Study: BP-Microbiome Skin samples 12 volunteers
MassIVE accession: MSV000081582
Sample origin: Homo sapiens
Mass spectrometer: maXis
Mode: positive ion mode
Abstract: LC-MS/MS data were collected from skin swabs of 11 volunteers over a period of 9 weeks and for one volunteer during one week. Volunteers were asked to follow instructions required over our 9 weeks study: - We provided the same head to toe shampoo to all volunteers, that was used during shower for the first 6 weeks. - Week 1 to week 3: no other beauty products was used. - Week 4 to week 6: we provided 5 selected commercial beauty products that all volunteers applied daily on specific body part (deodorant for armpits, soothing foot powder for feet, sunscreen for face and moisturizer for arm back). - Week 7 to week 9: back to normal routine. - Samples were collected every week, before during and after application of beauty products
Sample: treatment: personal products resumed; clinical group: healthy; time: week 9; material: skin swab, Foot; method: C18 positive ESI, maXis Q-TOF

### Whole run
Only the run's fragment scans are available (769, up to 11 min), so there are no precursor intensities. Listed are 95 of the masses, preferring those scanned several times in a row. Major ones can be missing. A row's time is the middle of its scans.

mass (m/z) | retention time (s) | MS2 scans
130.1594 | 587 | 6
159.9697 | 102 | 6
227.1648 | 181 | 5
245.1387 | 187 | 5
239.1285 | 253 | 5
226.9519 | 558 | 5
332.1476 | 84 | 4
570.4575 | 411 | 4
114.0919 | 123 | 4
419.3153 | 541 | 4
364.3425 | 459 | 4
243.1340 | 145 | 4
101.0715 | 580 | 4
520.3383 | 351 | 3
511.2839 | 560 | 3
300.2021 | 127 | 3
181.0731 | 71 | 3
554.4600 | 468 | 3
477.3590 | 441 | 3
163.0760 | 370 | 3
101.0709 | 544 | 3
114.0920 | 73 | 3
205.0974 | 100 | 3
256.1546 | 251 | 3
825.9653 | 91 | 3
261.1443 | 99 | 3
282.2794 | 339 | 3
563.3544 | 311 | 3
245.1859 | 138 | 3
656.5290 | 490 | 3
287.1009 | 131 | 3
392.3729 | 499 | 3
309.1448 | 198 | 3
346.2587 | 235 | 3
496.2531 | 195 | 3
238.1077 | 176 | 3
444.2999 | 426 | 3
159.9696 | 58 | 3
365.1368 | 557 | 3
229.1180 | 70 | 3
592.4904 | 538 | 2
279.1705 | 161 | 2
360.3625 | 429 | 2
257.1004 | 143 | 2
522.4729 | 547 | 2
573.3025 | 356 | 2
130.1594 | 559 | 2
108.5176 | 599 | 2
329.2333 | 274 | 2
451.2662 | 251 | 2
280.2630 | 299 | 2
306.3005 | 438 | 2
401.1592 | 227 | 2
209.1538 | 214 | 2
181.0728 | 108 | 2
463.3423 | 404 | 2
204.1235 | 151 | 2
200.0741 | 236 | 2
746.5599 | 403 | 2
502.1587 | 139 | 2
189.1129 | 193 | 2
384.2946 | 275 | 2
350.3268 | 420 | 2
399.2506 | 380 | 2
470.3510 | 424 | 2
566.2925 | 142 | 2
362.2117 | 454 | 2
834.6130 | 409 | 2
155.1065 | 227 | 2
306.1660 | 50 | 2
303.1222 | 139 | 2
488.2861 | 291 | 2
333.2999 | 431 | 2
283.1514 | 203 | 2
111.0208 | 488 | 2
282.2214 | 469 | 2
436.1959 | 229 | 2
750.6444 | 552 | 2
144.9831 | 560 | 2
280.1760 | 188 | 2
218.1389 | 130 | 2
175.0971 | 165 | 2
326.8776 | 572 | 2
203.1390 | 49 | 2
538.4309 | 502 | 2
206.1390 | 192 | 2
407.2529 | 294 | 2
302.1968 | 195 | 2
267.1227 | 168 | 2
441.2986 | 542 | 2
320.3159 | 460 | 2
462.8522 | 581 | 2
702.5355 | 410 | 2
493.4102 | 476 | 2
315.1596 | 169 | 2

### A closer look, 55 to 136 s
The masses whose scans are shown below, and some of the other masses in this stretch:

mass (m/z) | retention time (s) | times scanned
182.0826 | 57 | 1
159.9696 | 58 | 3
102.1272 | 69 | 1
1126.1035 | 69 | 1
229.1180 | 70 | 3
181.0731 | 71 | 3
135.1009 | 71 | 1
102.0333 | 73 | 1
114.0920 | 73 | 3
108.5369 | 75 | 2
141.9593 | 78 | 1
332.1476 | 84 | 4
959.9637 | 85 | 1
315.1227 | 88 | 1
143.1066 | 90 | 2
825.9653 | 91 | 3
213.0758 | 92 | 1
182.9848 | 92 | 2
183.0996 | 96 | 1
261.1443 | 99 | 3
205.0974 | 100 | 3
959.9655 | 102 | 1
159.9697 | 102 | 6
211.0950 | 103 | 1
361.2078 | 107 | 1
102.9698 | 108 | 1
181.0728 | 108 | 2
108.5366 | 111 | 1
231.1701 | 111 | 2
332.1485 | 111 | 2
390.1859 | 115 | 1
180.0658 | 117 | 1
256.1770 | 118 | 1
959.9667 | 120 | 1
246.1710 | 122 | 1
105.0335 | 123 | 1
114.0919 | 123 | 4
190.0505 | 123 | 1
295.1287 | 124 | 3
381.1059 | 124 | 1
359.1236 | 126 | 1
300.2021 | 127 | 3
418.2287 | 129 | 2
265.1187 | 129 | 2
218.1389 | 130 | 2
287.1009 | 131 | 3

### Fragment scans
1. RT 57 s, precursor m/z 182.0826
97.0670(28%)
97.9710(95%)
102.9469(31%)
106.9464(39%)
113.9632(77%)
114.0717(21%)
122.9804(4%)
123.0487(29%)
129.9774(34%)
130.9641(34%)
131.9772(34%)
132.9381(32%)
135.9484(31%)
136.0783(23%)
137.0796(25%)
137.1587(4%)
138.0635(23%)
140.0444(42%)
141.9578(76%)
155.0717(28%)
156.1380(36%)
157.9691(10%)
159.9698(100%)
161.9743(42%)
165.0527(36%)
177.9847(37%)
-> Best ion formula, uncertain: C9H12NO3+. May be an in-source fragment. Much of the strong signal is not assigned to this ion.

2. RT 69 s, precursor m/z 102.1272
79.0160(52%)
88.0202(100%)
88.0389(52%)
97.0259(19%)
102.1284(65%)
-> Best ion formula, uncertain: C6H16N+. This scan alone may not settle the call. Much of the strong signal is not assigned to this ion.

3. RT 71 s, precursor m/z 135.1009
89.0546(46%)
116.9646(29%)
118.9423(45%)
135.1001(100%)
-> Ion formula C6H15O3+; adduct and structure open. This scan alone may not settle the call.

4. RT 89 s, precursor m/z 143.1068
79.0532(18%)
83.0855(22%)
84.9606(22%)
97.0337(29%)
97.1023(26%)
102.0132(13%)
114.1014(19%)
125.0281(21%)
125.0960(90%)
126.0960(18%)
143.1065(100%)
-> C8H15O2+; most likely C8H14O2 as [M+H]+. No structure assigned.
Peak assignments: 79.0532 = C6H7+; 83.0855 = C6H11+; 97.1023 = C7H13+; 125.0960 = C8H13O+; 143.1065 = C8H15O2+ (precursor)
Ranked candidates for C8H14O2 [M+H]+: Cyclohexylacetic acid, O=C(O)CC1CCCCC1: 0.25; CCCC1CCCC(=O)O1: 0.11; 4-butyl-2-methylidene-1,3-dioxolane, C=C1OCC(CCCC)O1: 0.07; gamma-Octanolactone, CCCCC1CCC(=O)O1: 0.06; not listed: 0.51

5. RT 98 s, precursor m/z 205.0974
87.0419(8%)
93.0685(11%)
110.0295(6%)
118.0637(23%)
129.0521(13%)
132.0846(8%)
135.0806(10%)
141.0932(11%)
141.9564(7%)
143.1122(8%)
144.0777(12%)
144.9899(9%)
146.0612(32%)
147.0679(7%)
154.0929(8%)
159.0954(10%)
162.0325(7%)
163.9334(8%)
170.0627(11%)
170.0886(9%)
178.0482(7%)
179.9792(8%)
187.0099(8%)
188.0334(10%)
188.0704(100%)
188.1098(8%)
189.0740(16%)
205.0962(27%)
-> C11H13N2O2+; most likely C11H12N2O2 as [M+H]+. No structure assigned.
Peak assignments: 93.0685 = C7H9+; 118.0637 = C8H8N+; 135.0806 = C9H11O+; 146.0612 = C9H8NO+; 188.0704 = C11H10NO2+; 205.0962 = C11H13N2O2+ (precursor)
Ranked candidates for C11H12N2O2 [M+H]+: Tryptophan, NC(Cc1c[nH]c2ccccc12)C(=O)O: 0.24; not listed: 0.76

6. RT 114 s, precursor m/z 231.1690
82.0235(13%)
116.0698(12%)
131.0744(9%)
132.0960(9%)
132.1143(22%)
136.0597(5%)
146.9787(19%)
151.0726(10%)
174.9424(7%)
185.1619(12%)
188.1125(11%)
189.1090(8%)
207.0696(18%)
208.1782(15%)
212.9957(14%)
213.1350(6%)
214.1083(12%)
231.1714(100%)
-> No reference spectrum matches. Formula: undetermined. Losses from the precursor: CH2O2 to 185.1619. Low-mass fragments fit 116.0698 C5H10NO2+.

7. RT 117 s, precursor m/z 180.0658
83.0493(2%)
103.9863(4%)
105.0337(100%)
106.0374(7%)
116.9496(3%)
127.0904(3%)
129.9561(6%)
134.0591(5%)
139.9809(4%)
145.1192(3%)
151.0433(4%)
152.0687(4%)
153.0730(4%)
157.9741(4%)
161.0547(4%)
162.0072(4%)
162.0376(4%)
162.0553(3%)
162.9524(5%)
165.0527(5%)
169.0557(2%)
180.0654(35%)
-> Ion formula C9H10NO3+; adduct and structure open. Class: Benzene and substituted derivatives. This scan alone may not settle the call.
Peak assignments: 105.0337 = C7H5O+; 134.0591 = C8H8NO+; 180.0654 = C9H10NO3+ (precursor)

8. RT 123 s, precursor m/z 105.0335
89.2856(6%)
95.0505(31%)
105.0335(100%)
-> Best ion formula, uncertain: C7H5O+. May be an in-source fragment.

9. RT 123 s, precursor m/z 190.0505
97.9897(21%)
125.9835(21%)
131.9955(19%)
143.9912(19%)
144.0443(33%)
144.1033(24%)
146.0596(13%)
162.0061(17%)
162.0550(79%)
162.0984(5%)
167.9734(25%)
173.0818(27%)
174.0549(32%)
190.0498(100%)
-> C10H8NO3+; most likely C10H7NO3 as [M+H]+. No structure assigned.

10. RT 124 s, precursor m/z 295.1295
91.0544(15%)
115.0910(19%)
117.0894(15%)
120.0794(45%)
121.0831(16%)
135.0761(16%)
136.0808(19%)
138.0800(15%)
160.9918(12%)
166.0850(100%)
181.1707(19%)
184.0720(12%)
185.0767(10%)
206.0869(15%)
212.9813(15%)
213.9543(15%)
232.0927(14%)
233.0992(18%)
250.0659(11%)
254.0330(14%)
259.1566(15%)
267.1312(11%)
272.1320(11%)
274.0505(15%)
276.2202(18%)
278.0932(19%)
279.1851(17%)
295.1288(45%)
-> Best ion formula, uncertain: C14H19N2O5+.

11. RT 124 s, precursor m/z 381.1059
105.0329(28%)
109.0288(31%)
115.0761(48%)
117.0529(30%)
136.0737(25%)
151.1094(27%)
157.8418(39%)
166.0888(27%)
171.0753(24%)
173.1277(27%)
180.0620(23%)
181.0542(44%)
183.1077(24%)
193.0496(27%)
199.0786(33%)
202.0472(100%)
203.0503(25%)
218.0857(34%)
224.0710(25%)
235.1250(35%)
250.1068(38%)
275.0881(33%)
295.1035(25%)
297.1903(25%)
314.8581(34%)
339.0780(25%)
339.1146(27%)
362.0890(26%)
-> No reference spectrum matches. Candidate ion formulas, none certain: C16H21N4O3S2+, score 0.09. Losses from the precursor: C3H2O3 to 295.1035.

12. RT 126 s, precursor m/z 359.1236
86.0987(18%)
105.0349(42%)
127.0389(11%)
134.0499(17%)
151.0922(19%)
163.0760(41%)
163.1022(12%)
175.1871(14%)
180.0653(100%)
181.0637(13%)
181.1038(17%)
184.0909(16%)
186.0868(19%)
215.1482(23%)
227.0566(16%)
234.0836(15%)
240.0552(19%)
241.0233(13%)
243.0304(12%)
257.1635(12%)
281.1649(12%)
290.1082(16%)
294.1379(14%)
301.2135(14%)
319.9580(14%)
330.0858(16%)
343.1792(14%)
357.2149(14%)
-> Best ion formula, uncertain: C18H19N2O6+. Another ion of the same compound would help confirm this.

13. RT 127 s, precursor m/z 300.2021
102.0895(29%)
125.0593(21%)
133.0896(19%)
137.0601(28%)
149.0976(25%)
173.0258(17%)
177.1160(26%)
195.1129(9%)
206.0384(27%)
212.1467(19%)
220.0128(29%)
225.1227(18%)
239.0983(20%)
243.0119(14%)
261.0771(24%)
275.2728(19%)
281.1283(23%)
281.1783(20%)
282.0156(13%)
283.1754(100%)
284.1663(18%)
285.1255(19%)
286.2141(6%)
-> Ion formula C12H30NO7+; adduct and structure open. This scan alone may not settle the call.

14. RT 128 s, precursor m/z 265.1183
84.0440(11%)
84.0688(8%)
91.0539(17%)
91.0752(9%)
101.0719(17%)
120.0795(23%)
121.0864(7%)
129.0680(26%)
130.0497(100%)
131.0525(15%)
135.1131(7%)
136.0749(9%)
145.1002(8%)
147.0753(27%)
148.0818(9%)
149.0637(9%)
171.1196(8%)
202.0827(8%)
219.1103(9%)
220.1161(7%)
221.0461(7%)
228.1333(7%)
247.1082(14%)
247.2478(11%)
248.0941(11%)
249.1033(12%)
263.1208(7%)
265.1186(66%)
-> C13H16N2O4, seen as [M+H]+; assigned to Phenylacetylglutamine, NC(=O)CCC(NC(=O)Cc1ccccc1)C(=O)O. Class: Carboxylic acids and derivatives.
Peak assignments: 84.0440 = C4H6NO+; 91.0539 = C7H7+ benzyl/tropylium; 91.0752 = C4H11O2+; 101.0719 = C4H9N2O+; 120.0795 = C8H10N+; 121.0864 = C5H13O3+; 130.0497 = C5H8NO3+ from *C(CCC(N)=O)C(=O)O; 136.0749 = C8H10NO+ from *NC(=O)Cc1ccccc1; 145.1002 = C11H13+; 147.0753 = C5H11N2O3+ from *NC(CCC(N)=O)C(=O)O; 247.1082 = C13H15N2O3+; 265.1186 = C13H17N2O4+ (precursor)
Ranked candidates for C13H16N2O4 [M+H]+: Phenylacetylglutamine, NC(=O)CCC(NC(=O)Cc1ccccc1)C(=O)O: 1.00; not listed: 0.00

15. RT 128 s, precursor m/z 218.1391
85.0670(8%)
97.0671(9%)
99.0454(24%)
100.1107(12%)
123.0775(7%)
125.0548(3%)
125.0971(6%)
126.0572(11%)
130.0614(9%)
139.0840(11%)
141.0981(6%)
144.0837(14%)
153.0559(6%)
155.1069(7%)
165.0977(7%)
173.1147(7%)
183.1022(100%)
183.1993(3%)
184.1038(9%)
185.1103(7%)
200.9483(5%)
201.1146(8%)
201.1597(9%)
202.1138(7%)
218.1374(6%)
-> Best ion formula, uncertain: C10H20NO4+.
Peak assignments: 99.0454 = C5H7O2+; 100.1107 = C6H14N+; 125.0971 = C8H13O+; 155.1069 = C9H15O2+; 183.1022 = C10H15O3+; 218.1374 = C10H20NO4+ (precursor)

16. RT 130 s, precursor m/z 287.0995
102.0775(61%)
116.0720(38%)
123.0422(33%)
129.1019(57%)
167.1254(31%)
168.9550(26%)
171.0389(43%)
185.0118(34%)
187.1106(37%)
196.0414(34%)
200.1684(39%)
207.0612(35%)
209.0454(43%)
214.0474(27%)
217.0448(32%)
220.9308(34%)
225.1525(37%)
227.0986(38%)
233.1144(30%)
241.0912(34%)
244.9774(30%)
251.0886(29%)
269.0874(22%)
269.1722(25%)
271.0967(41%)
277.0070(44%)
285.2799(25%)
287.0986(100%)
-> Comes out with scan 14, and together they fit one molecule, C13H16N2O4, as [M+H]+ there and [M+Na]+ here. That would make the ion C13H16N2NaO4+.

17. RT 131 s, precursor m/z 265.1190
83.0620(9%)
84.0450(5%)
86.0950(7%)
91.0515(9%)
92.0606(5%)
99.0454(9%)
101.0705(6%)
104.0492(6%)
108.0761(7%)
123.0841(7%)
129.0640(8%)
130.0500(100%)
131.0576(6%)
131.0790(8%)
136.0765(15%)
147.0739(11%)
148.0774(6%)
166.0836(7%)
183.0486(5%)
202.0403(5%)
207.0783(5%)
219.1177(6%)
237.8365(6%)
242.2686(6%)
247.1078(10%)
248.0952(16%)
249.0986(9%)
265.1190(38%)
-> [M+H]+ of C13H16N2O4. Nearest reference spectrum Phenylacetylglutamine, N=C(O)CCC(N=C(O)Cc1ccccc1)C(=O)O; the fit is partial, so an isomer is as likely.
Peak assignments: 84.0450 = C4H6NO+; 91.0515 = C2H7N2O2+; 101.0705 = C4H9N2O+; 130.0500 = C5H8NO3+; 136.0765 = C8H10NO+; 247.1078 = C13H15N2O3+; 265.1190 = C13H17N2O4+ (precursor)

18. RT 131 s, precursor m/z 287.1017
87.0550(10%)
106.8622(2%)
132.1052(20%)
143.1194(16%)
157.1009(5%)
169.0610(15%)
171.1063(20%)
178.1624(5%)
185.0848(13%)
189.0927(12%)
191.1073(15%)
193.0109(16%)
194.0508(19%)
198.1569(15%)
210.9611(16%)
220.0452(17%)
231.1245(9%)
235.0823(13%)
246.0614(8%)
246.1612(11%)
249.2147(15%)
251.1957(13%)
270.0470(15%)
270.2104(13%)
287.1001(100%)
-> Comes out with scan 14, and the two masses fit one molecule, C13H16N2O4, as [M+H]+ there and [M+Na]+ here. So this ion is probably C13H16N2NaO4+.

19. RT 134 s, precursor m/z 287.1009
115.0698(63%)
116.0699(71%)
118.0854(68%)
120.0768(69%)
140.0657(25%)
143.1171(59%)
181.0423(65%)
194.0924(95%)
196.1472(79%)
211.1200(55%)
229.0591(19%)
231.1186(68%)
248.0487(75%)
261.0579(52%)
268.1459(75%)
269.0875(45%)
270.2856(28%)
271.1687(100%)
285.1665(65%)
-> Elutes with scan 14, and the two masses fit one molecule, C13H16N2O4, as [M+H]+ there and [M+Na]+ here. From this scan alone: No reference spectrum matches. Formula: undetermined. Low-mass fragments fit 118.0854 C5H12NO2+, 116.0699 C5H10NO2+.

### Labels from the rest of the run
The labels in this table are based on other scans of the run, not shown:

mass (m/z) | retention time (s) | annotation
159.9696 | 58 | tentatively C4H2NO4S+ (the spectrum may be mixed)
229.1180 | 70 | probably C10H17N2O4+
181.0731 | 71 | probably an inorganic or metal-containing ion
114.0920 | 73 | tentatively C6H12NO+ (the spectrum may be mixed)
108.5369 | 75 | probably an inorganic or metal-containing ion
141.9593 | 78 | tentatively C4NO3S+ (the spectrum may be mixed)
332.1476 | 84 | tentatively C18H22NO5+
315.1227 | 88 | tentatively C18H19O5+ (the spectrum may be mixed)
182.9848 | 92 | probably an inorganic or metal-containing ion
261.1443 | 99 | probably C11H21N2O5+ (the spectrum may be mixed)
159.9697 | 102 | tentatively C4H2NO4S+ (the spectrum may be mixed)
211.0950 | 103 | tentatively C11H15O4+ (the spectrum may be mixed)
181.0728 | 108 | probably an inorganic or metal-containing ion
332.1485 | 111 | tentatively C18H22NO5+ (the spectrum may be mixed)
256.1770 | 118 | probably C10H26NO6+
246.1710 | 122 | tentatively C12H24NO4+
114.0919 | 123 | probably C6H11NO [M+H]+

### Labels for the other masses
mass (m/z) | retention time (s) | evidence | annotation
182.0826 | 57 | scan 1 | tentatively C9H12NO3+ (the spectrum may be mixed)
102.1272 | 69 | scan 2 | tentatively C6H16N+ (the spectrum may be mixed)
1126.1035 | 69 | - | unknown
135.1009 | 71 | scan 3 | probably C6H15O3+
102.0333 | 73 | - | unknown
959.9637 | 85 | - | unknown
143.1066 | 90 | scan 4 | probably C8H14O2 [M+H]+
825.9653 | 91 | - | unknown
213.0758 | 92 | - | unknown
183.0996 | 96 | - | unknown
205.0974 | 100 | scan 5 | probably C11H12N2O2 [M+H]+
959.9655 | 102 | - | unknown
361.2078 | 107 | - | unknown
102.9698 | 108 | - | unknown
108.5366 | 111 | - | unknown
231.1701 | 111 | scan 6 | unknown
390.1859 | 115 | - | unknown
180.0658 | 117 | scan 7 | probably C9H10NO3+
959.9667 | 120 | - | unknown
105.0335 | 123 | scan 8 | tentatively C7H5O+
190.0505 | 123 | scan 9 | probably C10H7NO3 [M+H]+
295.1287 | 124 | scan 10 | tentatively C14H19N2O5+
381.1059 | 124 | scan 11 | unknown
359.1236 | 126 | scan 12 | tentatively C18H19N2O6+
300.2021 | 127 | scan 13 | probably C12H30NO7+
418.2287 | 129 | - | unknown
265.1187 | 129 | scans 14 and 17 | Phenylacetylglutamine, C13H16N2O4 [M+H]+
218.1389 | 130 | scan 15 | tentatively C10H20NO4+
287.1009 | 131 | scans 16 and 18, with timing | probably [M+Na]+ of the molecule that gives 265.1187 (Phenylacetylglutamine)

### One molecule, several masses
- At 129 s, 2 masses probably come from one molecule, Phenylacetylglutamine (C13H16N2O4): 265.1187 [M+H]+ and 287.1009 [M+Na]+.